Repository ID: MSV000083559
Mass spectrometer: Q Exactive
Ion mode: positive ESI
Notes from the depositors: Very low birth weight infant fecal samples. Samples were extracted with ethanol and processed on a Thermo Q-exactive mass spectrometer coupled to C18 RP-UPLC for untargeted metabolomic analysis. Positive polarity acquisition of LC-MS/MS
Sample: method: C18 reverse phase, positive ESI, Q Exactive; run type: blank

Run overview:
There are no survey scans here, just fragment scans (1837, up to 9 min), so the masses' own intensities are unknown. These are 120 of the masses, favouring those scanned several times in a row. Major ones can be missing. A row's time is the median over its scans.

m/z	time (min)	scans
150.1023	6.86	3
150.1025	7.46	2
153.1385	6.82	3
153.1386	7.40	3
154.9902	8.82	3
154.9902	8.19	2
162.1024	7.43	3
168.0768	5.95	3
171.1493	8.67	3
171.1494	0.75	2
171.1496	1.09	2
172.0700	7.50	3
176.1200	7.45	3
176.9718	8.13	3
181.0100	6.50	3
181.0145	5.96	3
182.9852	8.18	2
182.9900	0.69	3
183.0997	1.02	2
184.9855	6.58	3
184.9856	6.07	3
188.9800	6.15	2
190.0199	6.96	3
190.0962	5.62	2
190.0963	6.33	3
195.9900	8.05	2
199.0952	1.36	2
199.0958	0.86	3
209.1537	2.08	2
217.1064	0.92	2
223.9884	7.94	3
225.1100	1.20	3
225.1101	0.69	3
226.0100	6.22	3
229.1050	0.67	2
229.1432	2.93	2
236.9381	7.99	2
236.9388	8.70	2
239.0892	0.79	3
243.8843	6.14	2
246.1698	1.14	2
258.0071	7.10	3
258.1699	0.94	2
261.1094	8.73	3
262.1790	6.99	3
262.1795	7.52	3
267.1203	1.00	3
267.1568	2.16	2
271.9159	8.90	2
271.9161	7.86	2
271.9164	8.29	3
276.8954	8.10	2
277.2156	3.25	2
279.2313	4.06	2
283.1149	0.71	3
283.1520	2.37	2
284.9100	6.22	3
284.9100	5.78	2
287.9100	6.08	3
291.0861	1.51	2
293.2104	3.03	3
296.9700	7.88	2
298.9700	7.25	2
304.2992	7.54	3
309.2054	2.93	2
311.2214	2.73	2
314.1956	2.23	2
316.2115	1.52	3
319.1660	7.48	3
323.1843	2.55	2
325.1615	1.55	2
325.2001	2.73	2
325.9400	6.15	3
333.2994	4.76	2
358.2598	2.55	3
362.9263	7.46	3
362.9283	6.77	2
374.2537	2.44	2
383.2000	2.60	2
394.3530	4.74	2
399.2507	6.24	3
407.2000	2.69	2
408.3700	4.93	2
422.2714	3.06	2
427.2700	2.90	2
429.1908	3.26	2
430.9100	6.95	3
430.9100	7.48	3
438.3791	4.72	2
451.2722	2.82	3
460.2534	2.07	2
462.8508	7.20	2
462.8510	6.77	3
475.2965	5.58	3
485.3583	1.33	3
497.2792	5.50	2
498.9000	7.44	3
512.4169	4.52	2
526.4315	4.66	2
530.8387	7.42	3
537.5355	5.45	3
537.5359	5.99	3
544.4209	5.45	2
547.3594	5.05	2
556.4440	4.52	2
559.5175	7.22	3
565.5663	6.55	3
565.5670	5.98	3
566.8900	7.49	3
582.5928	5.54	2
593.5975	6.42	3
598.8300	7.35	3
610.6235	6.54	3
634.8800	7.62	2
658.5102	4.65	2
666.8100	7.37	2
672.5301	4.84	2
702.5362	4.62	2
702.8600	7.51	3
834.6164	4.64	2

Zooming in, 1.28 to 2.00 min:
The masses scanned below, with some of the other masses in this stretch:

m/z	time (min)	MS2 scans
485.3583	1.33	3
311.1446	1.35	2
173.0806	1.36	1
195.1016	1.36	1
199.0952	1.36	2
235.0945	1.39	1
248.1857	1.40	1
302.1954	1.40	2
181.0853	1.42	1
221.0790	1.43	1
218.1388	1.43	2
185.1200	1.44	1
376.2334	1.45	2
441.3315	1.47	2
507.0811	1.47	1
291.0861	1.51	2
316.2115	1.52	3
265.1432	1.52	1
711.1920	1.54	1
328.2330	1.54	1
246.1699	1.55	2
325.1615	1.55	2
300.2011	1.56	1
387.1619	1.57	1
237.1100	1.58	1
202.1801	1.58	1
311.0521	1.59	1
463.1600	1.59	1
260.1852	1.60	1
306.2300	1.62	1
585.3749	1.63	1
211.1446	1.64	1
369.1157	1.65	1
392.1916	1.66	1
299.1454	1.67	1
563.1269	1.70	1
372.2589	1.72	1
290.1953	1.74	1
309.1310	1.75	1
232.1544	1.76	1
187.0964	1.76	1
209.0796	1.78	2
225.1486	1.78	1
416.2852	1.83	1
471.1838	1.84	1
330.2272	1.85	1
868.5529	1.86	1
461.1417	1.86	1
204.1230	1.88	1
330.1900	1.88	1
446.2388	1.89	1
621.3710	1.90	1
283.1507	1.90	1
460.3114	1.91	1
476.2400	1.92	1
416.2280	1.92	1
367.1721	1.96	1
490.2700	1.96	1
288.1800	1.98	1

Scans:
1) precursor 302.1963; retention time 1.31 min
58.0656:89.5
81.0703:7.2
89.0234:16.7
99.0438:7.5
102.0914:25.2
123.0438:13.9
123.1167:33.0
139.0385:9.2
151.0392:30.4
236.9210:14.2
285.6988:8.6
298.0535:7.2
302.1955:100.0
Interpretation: Tentative composition C15H28NO5+. Estimated probability 0.50.
Chance of each structure for C15H27NO5 [M+H]+: CC1(C)CC(OC(=O)CCC(=O)OCCO)CC(C)(C)N1 38% | something else 62%
Peak formulas, by exact mass: 58.0656 C3H8N+ | 81.0703 C6H9+ | 89.0234 C3H5O3+ | 99.0438 C5H7O2+ | 102.0914 C5H12NO+ | 123.0438 C7H7O2+ | 123.1167 C9H15+ (C6H13NO5 lost) | 139.0385 C7H7O3+ | 151.0392 C8H7O3+ | 302.1955 precursor

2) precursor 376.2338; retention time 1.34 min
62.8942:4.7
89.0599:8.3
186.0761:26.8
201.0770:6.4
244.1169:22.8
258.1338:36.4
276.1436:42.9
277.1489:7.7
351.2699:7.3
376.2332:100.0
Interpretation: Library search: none. Formula candidates: C18H34NO7+ 0.68. Assuming C18H34NO7+: fragments: 276.1436 C12H22NO6+, 258.1338 C12H20NO5+, 244.1169 C11H18NO5+, 201.0770 C9H13O5+, 186.0761 C8H12NO4+, 89.0599 C4H9O2+.

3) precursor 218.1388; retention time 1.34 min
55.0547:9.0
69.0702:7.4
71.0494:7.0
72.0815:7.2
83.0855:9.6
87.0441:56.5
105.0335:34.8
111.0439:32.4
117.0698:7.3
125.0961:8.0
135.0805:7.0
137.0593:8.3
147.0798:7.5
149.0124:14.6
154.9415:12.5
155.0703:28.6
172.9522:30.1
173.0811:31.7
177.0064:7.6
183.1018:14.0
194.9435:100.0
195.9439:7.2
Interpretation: Ion C10H20NO4+, likely [M+NH4]+ of C10H16O4; structure open. Estimated probability 0.86.
Peak formulas, by exact mass: 55.0547 C4H7+ (C6H13NO4 lost) | 69.0702 C5H9+ (C5H11NO4 lost) | 71.0494 C4H7O+ (C6H13NO3 lost) | 83.0855 C6H11+ (C4H9NO4 lost) | 87.0441 C4H7O2+ (C6H13NO2 lost) | 105.0335 C7H5O+ | 111.0439 C6H7O2+ | 117.0698 C9H9+ | 125.0961 C8H13O+ (C2H7NO3 lost) | 135.0805 C9H11O+ | 137.0593 C8H9O2+ | 147.0798 C10H11O+ | 155.0703 C8H11O3+ | 173.0811 C8H13O4+ (C2H7N lost) | 183.1018 C10H15O3+ (H2O + NH3 lost)

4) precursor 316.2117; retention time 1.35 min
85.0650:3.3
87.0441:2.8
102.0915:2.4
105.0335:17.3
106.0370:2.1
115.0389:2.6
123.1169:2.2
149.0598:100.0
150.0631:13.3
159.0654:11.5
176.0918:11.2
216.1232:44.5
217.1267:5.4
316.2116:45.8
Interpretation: [M+H]+ of C16H29NO5; a weak lead is COC(=O)CCC(=O)OCCN1C(C)(C)CC(O)CC1(C)C or something close to it. Estimated probability 0.52.
Chance of each structure for C16H29NO5 [M+H]+: COC(=O)CCC(=O)OCCN1C(C)(C)CC(O)CC1(C)C 41% | C=C(CC(=O)OC)OOCCN1C(C)(C)CC(O)CC1(C)C 7% | COC(=O)CCC(=O)OCCN1C(C)(C)CCC(O)C1(C)C 5% | something else 47%
Peak formulas, by exact mass: 105.0335 C7H5O+ | 149.0598 C9H9O2+ | 159.0654 C7H11O4+ (C9H19NO lost) | 176.0918 C7H14NO4+ (C9H16O lost) | 216.1232 C10H18NO4+ (C6H12O lost) | 316.2116 precursor

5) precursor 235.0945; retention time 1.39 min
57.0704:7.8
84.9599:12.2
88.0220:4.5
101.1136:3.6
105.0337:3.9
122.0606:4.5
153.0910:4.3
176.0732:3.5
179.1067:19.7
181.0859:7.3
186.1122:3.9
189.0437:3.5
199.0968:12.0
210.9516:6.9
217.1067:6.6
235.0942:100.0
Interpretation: Ion C11H16NaO4+, likely [M+Na]+ of C11H16O4; structure open. This scan alone may not settle the call. Estimated probability 0.83.
Peak formulas, by exact mass: 57.0704 C4H9+ (C7H7NaO4 lost) | 105.0337 C7H5O+ | 153.0910 C9H13O2+ (C2H3NaO2 lost) | 181.0859 C10H13O3+ (CH3NaO lost) | 199.0968 C10H15O4+ (CHNa lost) | 235.0942 precursor

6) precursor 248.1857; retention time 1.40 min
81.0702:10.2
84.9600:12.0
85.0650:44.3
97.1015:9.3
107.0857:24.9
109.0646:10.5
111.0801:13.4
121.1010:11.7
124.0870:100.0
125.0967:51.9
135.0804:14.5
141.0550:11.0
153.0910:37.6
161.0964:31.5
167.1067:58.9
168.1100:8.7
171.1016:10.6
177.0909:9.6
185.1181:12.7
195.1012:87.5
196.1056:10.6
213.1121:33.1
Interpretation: Ion C12H26NO4+, likely [M+NH4]+ of C12H22O4; structure open. Estimated probability 0.91.
Peak formulas, by exact mass: 81.0702 C6H9+ | 85.0650 C5H9O+ (C7H17NO3 lost) | 97.1015 C7H13+ (C5H13NO4 lost) | 107.0857 C8H11+ | 109.0646 C7H9O+ | 111.0801 C7H11O+ | 121.1010 C9H13+ | 125.0967 C8H13O+ | 135.0804 C9H11O+ | 153.0910 C9H13O2+ | 167.1067 C10H15O2+ | 171.1016 C9H15O3+ | 185.1181 C10H17O3+

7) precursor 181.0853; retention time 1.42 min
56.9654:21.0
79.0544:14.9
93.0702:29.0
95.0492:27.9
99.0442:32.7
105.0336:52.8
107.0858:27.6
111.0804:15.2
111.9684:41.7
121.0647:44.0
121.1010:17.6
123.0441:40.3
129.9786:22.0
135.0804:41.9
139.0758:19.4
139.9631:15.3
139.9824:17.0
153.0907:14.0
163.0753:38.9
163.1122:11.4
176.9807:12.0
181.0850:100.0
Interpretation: Tentative composition C10H13O3+. This scan alone may not settle the call. Estimated probability 0.85.
Peak formulas, by exact mass: 79.0544 C6H7+ (C4H6O3 lost) | 93.0702 C7H9+ (C3H4O3 lost) | 95.0492 C6H7O+ (C4H6O2 lost) | 99.0442 C5H7O2+ (C5H6O lost) | 105.0336 C7H5O+ (C3H8O2 lost) | 107.0858 C8H11+ (C2H2O3 lost) | 111.0804 C7H11O+ (C3H2O2 lost) | 121.0647 C8H9O+ (C2H4O2 lost) | 123.0441 C7H7O2+ (C3H6O lost) | 135.0804 C9H11O+ (CH2O2 lost) | 139.0758 C8H11O2+ (C2H2O lost) | 153.0907 C9H13O2+ (CO lost) | 163.0753 C10H11O2+ (H2O lost) | 181.0850 precursor

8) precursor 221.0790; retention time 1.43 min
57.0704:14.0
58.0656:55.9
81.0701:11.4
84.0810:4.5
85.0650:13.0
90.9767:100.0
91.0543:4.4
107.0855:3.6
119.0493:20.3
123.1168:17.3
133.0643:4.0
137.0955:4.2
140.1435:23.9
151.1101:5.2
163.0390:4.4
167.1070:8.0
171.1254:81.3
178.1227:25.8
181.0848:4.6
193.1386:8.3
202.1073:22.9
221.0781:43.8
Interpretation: The ion is C10H14NaO4+. Another ion of the same compound would help confirm this. Much of the strong signal is not assigned to this ion.

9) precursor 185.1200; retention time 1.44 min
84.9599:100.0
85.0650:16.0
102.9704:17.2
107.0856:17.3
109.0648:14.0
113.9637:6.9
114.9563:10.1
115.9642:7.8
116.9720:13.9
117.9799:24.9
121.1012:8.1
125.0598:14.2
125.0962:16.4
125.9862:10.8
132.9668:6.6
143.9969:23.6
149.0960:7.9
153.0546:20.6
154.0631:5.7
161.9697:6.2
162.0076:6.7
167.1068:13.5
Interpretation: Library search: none. No confident formula.

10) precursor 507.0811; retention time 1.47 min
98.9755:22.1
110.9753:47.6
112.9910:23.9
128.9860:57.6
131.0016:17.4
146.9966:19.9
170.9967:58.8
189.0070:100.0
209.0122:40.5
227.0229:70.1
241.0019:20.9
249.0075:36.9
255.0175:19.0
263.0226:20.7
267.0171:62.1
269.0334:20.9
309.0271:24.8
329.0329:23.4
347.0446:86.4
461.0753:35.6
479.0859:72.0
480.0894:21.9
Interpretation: Likely metal adduct ion. Estimated probability 0.75.

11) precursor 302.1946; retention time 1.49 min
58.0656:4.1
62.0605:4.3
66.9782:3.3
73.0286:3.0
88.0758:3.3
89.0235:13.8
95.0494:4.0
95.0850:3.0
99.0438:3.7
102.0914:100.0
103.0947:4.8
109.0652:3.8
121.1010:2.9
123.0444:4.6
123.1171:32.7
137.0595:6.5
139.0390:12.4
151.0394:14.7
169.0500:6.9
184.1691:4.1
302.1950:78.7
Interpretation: [M+H]+ of C15H27NO5; best candidate, uncertain: CC1(C)CC(OC(=O)CCC(=O)O)CC(C)(C)N1CCO. Estimated probability 0.59.
Chance of each structure for C15H27NO5 [M+H]+: CC1(C)CC(OC(=O)CCC(=O)O)CC(C)(C)N1CCO 59% | CC1(C)CC(O)CC(C)(C)N1CCOC(=O)CCC(=O)O 5% | CCON1C(C)(C)CC(OC(=O)CCC(=O)O)CC1(C)C 4% | CC(O)N1C(C)(C)CC(OC(=O)CCC(=O)O)CC1(C)C 3% | something else 29%
Peak formulas, by exact mass: 58.0656 C3H8N+ | 62.0605 C2H8NO+ | 89.0235 C3H5O3+ | 95.0494 C6H7O+ | 102.0914 C5H12NO+ | 123.0444 C7H7O2+ | 123.1171 C9H15+ (C6H13NO5 lost) | 137.0595 C8H9O2+ | 139.0390 C7H7O3+ | 151.0394 C8H7O3+ | 184.1691 C11H22NO+ (C4H6O4 lost) | 302.1950 precursor

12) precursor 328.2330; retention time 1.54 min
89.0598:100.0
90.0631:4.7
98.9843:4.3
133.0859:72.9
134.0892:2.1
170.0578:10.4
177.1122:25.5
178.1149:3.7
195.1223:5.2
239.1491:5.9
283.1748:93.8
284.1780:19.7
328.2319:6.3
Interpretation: [M+NH4]+ of C14H30O7; best candidate, uncertain: CCOCCOCCOCCOCCOCCOCCO. Estimated probability 0.62. Class: Organooxygen compounds.
Chance of each structure for C14H30O7 [M+NH4]+: CCOCCOCCOCCOCCOCCOCCO 62% | something else 38%
Peak formulas, by exact mass: 89.0598 C4H9O2+ | 133.0859 C6H13O3+ | 177.1122 C8H17O4+ | 195.1223 C8H19O5+ (C6H15NO2 lost) | 239.1491 C10H23O6+ (C4H11NO lost) | 283.1748 C12H27O7+ (C2H7N lost) | 328.2319 precursor

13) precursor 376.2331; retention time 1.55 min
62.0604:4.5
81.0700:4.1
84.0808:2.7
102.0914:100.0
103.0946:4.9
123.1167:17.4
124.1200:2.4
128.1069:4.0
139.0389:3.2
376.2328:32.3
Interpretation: Tentative composition C18H34NO7+. Estimated probability 0.58.
Peak formulas, by exact mass: 62.0604 C2H8NO+ | 81.0700 C6H9+ | 102.0914 C5H12NO+ | 123.1167 C9H15+ | 376.2328 precursor

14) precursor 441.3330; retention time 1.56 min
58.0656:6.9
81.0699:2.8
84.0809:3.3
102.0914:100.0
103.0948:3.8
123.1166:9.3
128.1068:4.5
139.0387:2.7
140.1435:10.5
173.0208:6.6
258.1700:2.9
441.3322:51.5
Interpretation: Ion C24H45N2O5+, likely [M+H]+ of C24H44N2O5; structure open. Estimated probability 0.90.
Chance of each structure for C24H44N2O5 [M+H]+: CC1(C)CC(OC(=O)CCC(=O)OC2CC(C)(C)N(CCO)C(C)(C)C2)CC(C)(C)N1 (in silico) 16% | something else 84%
Peak formulas, by exact mass: 58.0656 C3H8N+ | 102.0914 C5H12NO+ | 123.1166 C9H15+ | 128.1068 C7H14NO+ | 140.1435 C9H18N+ | 441.3322 precursor

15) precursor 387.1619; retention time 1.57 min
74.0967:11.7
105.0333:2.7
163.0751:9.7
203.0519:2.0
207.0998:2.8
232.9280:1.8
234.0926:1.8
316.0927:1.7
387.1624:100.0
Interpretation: Ion C16H28NaO9+, likely [M+Na]+ of C16H28O9; structure open. This scan alone may not settle the call. Estimated probability 0.76.
Peak formulas, by exact mass: 105.0333 C7H5O+ | 163.0751 C10H11O2+ | 203.0519 C6H12NaO6+ (C10H16O3 lost) | 207.0998 C10H16NaO3+ (C6H12O6 lost) | 387.1624 precursor

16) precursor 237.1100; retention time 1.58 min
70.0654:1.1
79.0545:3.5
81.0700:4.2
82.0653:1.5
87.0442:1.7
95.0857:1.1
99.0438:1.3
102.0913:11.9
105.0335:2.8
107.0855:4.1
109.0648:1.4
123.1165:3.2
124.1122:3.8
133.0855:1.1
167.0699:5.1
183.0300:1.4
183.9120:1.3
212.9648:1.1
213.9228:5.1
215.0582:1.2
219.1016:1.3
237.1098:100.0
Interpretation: The ion is C11H18NaO4+. This scan alone may not settle the call.

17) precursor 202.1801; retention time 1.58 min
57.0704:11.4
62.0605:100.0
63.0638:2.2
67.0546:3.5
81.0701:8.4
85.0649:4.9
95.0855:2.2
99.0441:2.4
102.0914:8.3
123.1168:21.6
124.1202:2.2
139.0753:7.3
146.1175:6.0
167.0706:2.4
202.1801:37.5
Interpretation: Likely 4-Hydroxy-1-(2-hydroxyethyl)-2,2,6,6-tetramethylpiperidine, CC1(C)CC(O)CC(C)(C)N1CCO (C11H23NO2, [M+H]+). Estimated probability 0.85.
Chance of each structure for C11H23NO2 [M+H]+: 4-Hydroxy-1-(2-hydroxyethyl)-2,2,6,6-tetramethylpiperidine, CC1(C)CC(O)CC(C)(C)N1CCO 85% | something else 15%
Peak formulas, by exact mass: 57.0704 C4H9+ (C7H15NO2 lost) | 62.0605 C2H8NO+ (C9H16O lost) | 81.0701 C6H9+ | 85.0649 C5H9O+ (C6H15NO lost) | 102.0914 C5H12NO+ (C6H12O lost) | 123.1168 C9H15+ | 146.1175 C7H16NO2+ (C4H8 lost) | 202.1801 precursor

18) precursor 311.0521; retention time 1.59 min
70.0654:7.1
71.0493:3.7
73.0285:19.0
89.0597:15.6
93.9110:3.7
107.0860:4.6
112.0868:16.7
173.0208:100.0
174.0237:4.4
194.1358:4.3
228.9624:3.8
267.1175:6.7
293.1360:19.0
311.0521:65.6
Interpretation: Ion C15H12NaO6+, likely [M+Na]+ of C15H12O6; structure open. Another ion of the same compound would help confirm this. Estimated probability 0.86.
Peak formulas, by exact mass: 73.0285 C3H5O2+ | 173.0208 C8H6NaO3+ (C7H6O3 lost) | 311.0521 precursor

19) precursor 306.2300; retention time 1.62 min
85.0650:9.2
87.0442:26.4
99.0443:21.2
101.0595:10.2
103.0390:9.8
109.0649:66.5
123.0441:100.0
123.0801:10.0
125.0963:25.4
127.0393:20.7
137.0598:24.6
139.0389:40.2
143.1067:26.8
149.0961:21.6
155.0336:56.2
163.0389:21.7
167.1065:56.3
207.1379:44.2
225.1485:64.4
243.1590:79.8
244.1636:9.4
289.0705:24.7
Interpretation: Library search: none. No confident formula. By mass alone: 103.0390 C4H7O3+, 87.0442 C4H7O2+.

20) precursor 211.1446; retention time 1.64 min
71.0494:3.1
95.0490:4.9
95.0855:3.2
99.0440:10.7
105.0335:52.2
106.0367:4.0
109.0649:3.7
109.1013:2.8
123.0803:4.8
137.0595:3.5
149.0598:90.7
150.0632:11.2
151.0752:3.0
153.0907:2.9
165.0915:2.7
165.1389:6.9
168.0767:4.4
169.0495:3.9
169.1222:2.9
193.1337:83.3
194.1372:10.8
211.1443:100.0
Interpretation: Ion C11H19N2O2+, likely [M+H]+ of C11H18N2O2; structure open. Estimated probability 0.91.
Chance of each structure for C11H18N2O2 [M+H]+: 8-(1H-imidazol-5-yl)octanoic acid, O=C(O)CCCCCCCc1cnc[nH]1 38% | something else 62%
Peak formulas, by exact mass: 95.0490 C6H7O+ (C5H12N2O lost) | 99.0440 C5H7O2+ (C6H12N2 lost) | 105.0335 C7H5O+ | 109.0649 C7H9O+ (C4H10N2O lost) | 123.0803 C8H11O+ (C3H8N2O lost) | 165.1389 C10H17N2+ (CH2O2 lost) | 193.1337 C11H17N2O+ (H2O lost) | 211.1443 precursor

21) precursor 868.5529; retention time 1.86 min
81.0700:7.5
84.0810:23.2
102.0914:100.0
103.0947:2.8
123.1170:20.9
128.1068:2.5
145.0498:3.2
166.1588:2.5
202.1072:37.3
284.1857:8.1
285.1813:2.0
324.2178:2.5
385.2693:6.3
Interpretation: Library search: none. No confident formula. By mass alone: 123.1170 C9H15+, 84.0810 C5H10N+, 81.0700 C6H9+.

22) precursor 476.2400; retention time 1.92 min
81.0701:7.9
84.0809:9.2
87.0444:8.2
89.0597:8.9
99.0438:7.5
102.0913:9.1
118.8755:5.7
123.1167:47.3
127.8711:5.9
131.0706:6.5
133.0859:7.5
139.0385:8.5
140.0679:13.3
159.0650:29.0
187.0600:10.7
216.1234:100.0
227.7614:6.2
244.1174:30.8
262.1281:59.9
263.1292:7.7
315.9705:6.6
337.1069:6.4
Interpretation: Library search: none. Formula candidates: C22H39NO8P+ 0.34; C24H34N3O7+ 0.11. By mass alone: 123.1167 C9H15+, 89.0597 C4H9O2+, 87.0444 C4H7O2+, 84.0809 C5H10N+, 81.0701 C6H9+.

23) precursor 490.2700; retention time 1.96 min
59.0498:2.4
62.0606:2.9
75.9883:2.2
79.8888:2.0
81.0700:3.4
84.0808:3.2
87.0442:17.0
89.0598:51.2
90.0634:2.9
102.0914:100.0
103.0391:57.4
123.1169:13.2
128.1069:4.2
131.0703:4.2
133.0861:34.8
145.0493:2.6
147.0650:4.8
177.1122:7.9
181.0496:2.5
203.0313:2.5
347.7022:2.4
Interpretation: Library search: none. Formula candidates: C20H46NO8P2+ 0.14. By mass alone: 123.1169 C9H15+, 103.0391 C4H7O3+, 89.0598 C4H9O2+, 87.0442 C4H7O2+.

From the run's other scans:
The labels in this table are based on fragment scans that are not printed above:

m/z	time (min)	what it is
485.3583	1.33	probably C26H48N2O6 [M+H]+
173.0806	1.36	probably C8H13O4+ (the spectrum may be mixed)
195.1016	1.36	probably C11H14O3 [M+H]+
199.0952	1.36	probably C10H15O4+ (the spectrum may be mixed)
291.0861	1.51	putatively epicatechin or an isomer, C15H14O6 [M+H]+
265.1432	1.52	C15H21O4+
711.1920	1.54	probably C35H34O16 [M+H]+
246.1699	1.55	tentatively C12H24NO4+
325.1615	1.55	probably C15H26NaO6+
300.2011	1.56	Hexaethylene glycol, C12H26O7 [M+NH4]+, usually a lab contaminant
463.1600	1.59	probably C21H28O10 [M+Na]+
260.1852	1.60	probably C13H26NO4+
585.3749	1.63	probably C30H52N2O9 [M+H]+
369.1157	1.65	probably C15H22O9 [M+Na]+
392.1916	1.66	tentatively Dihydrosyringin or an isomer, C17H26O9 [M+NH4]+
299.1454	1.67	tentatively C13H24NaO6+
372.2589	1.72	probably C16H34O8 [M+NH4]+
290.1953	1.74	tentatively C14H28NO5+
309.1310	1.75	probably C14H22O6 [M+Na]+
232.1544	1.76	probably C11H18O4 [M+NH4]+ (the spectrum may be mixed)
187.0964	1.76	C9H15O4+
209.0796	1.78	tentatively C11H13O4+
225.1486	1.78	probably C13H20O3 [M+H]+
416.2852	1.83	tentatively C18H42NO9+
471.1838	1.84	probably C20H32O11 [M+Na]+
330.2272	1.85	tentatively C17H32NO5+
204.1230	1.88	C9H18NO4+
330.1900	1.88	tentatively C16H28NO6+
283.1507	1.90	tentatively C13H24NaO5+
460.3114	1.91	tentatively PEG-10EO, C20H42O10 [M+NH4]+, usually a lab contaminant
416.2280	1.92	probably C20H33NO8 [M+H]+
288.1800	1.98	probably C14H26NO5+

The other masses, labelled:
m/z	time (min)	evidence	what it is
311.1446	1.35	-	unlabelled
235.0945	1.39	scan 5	probably C11H16O4 [M+Na]+
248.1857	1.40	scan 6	probably C12H22O4 [M+NH4]+
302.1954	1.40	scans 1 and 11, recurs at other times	tentatively CC1(C)CC(OC(=O)CCC(=O)O)CC(C)(C)N1CCO, C15H27NO5 [M+H]+, usually a lab contaminant (perhaps background, or a peak's tail)
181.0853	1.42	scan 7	tentatively C10H13O3+
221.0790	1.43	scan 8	probably C10H14NaO4+ (the spectrum may be mixed)
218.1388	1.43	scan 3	probably C10H16O4 [M+NH4]+
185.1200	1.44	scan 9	unlabelled
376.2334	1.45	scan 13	tentatively C18H34NO7+
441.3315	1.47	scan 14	probably C24H44N2O5 [M+H]+
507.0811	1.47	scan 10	probably a metal adduct ion
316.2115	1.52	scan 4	tentatively COC(=O)CCC(=O)OCCN1C(C)(C)CC(O)CC1(C)C or an isomer, C16H29NO5 [M+H]+, usually a lab contaminant
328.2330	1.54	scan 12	tentatively CCOCCOCCOCCOCCOCCOCCO, C14H30O7 [M+NH4]+, usually a lab contaminant
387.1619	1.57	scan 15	probably C16H28O9 [M+Na]+
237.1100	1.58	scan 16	probably C11H18NaO4+
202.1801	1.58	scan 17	likely 4-Hydroxy-1-(2-hydroxyethyl)-2,2,6,6-tetramethylpiperidine, C11H23NO2 [M+H]+, usually a lab contaminant
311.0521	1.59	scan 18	probably C15H12O6 [M+Na]+
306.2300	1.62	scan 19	unlabelled
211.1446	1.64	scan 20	probably C11H18N2O2 [M+H]+
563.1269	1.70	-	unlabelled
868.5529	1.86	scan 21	unlabelled
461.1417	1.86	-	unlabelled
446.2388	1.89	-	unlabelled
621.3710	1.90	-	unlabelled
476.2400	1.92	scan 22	unlabelled
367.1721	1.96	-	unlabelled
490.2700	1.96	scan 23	unlabelled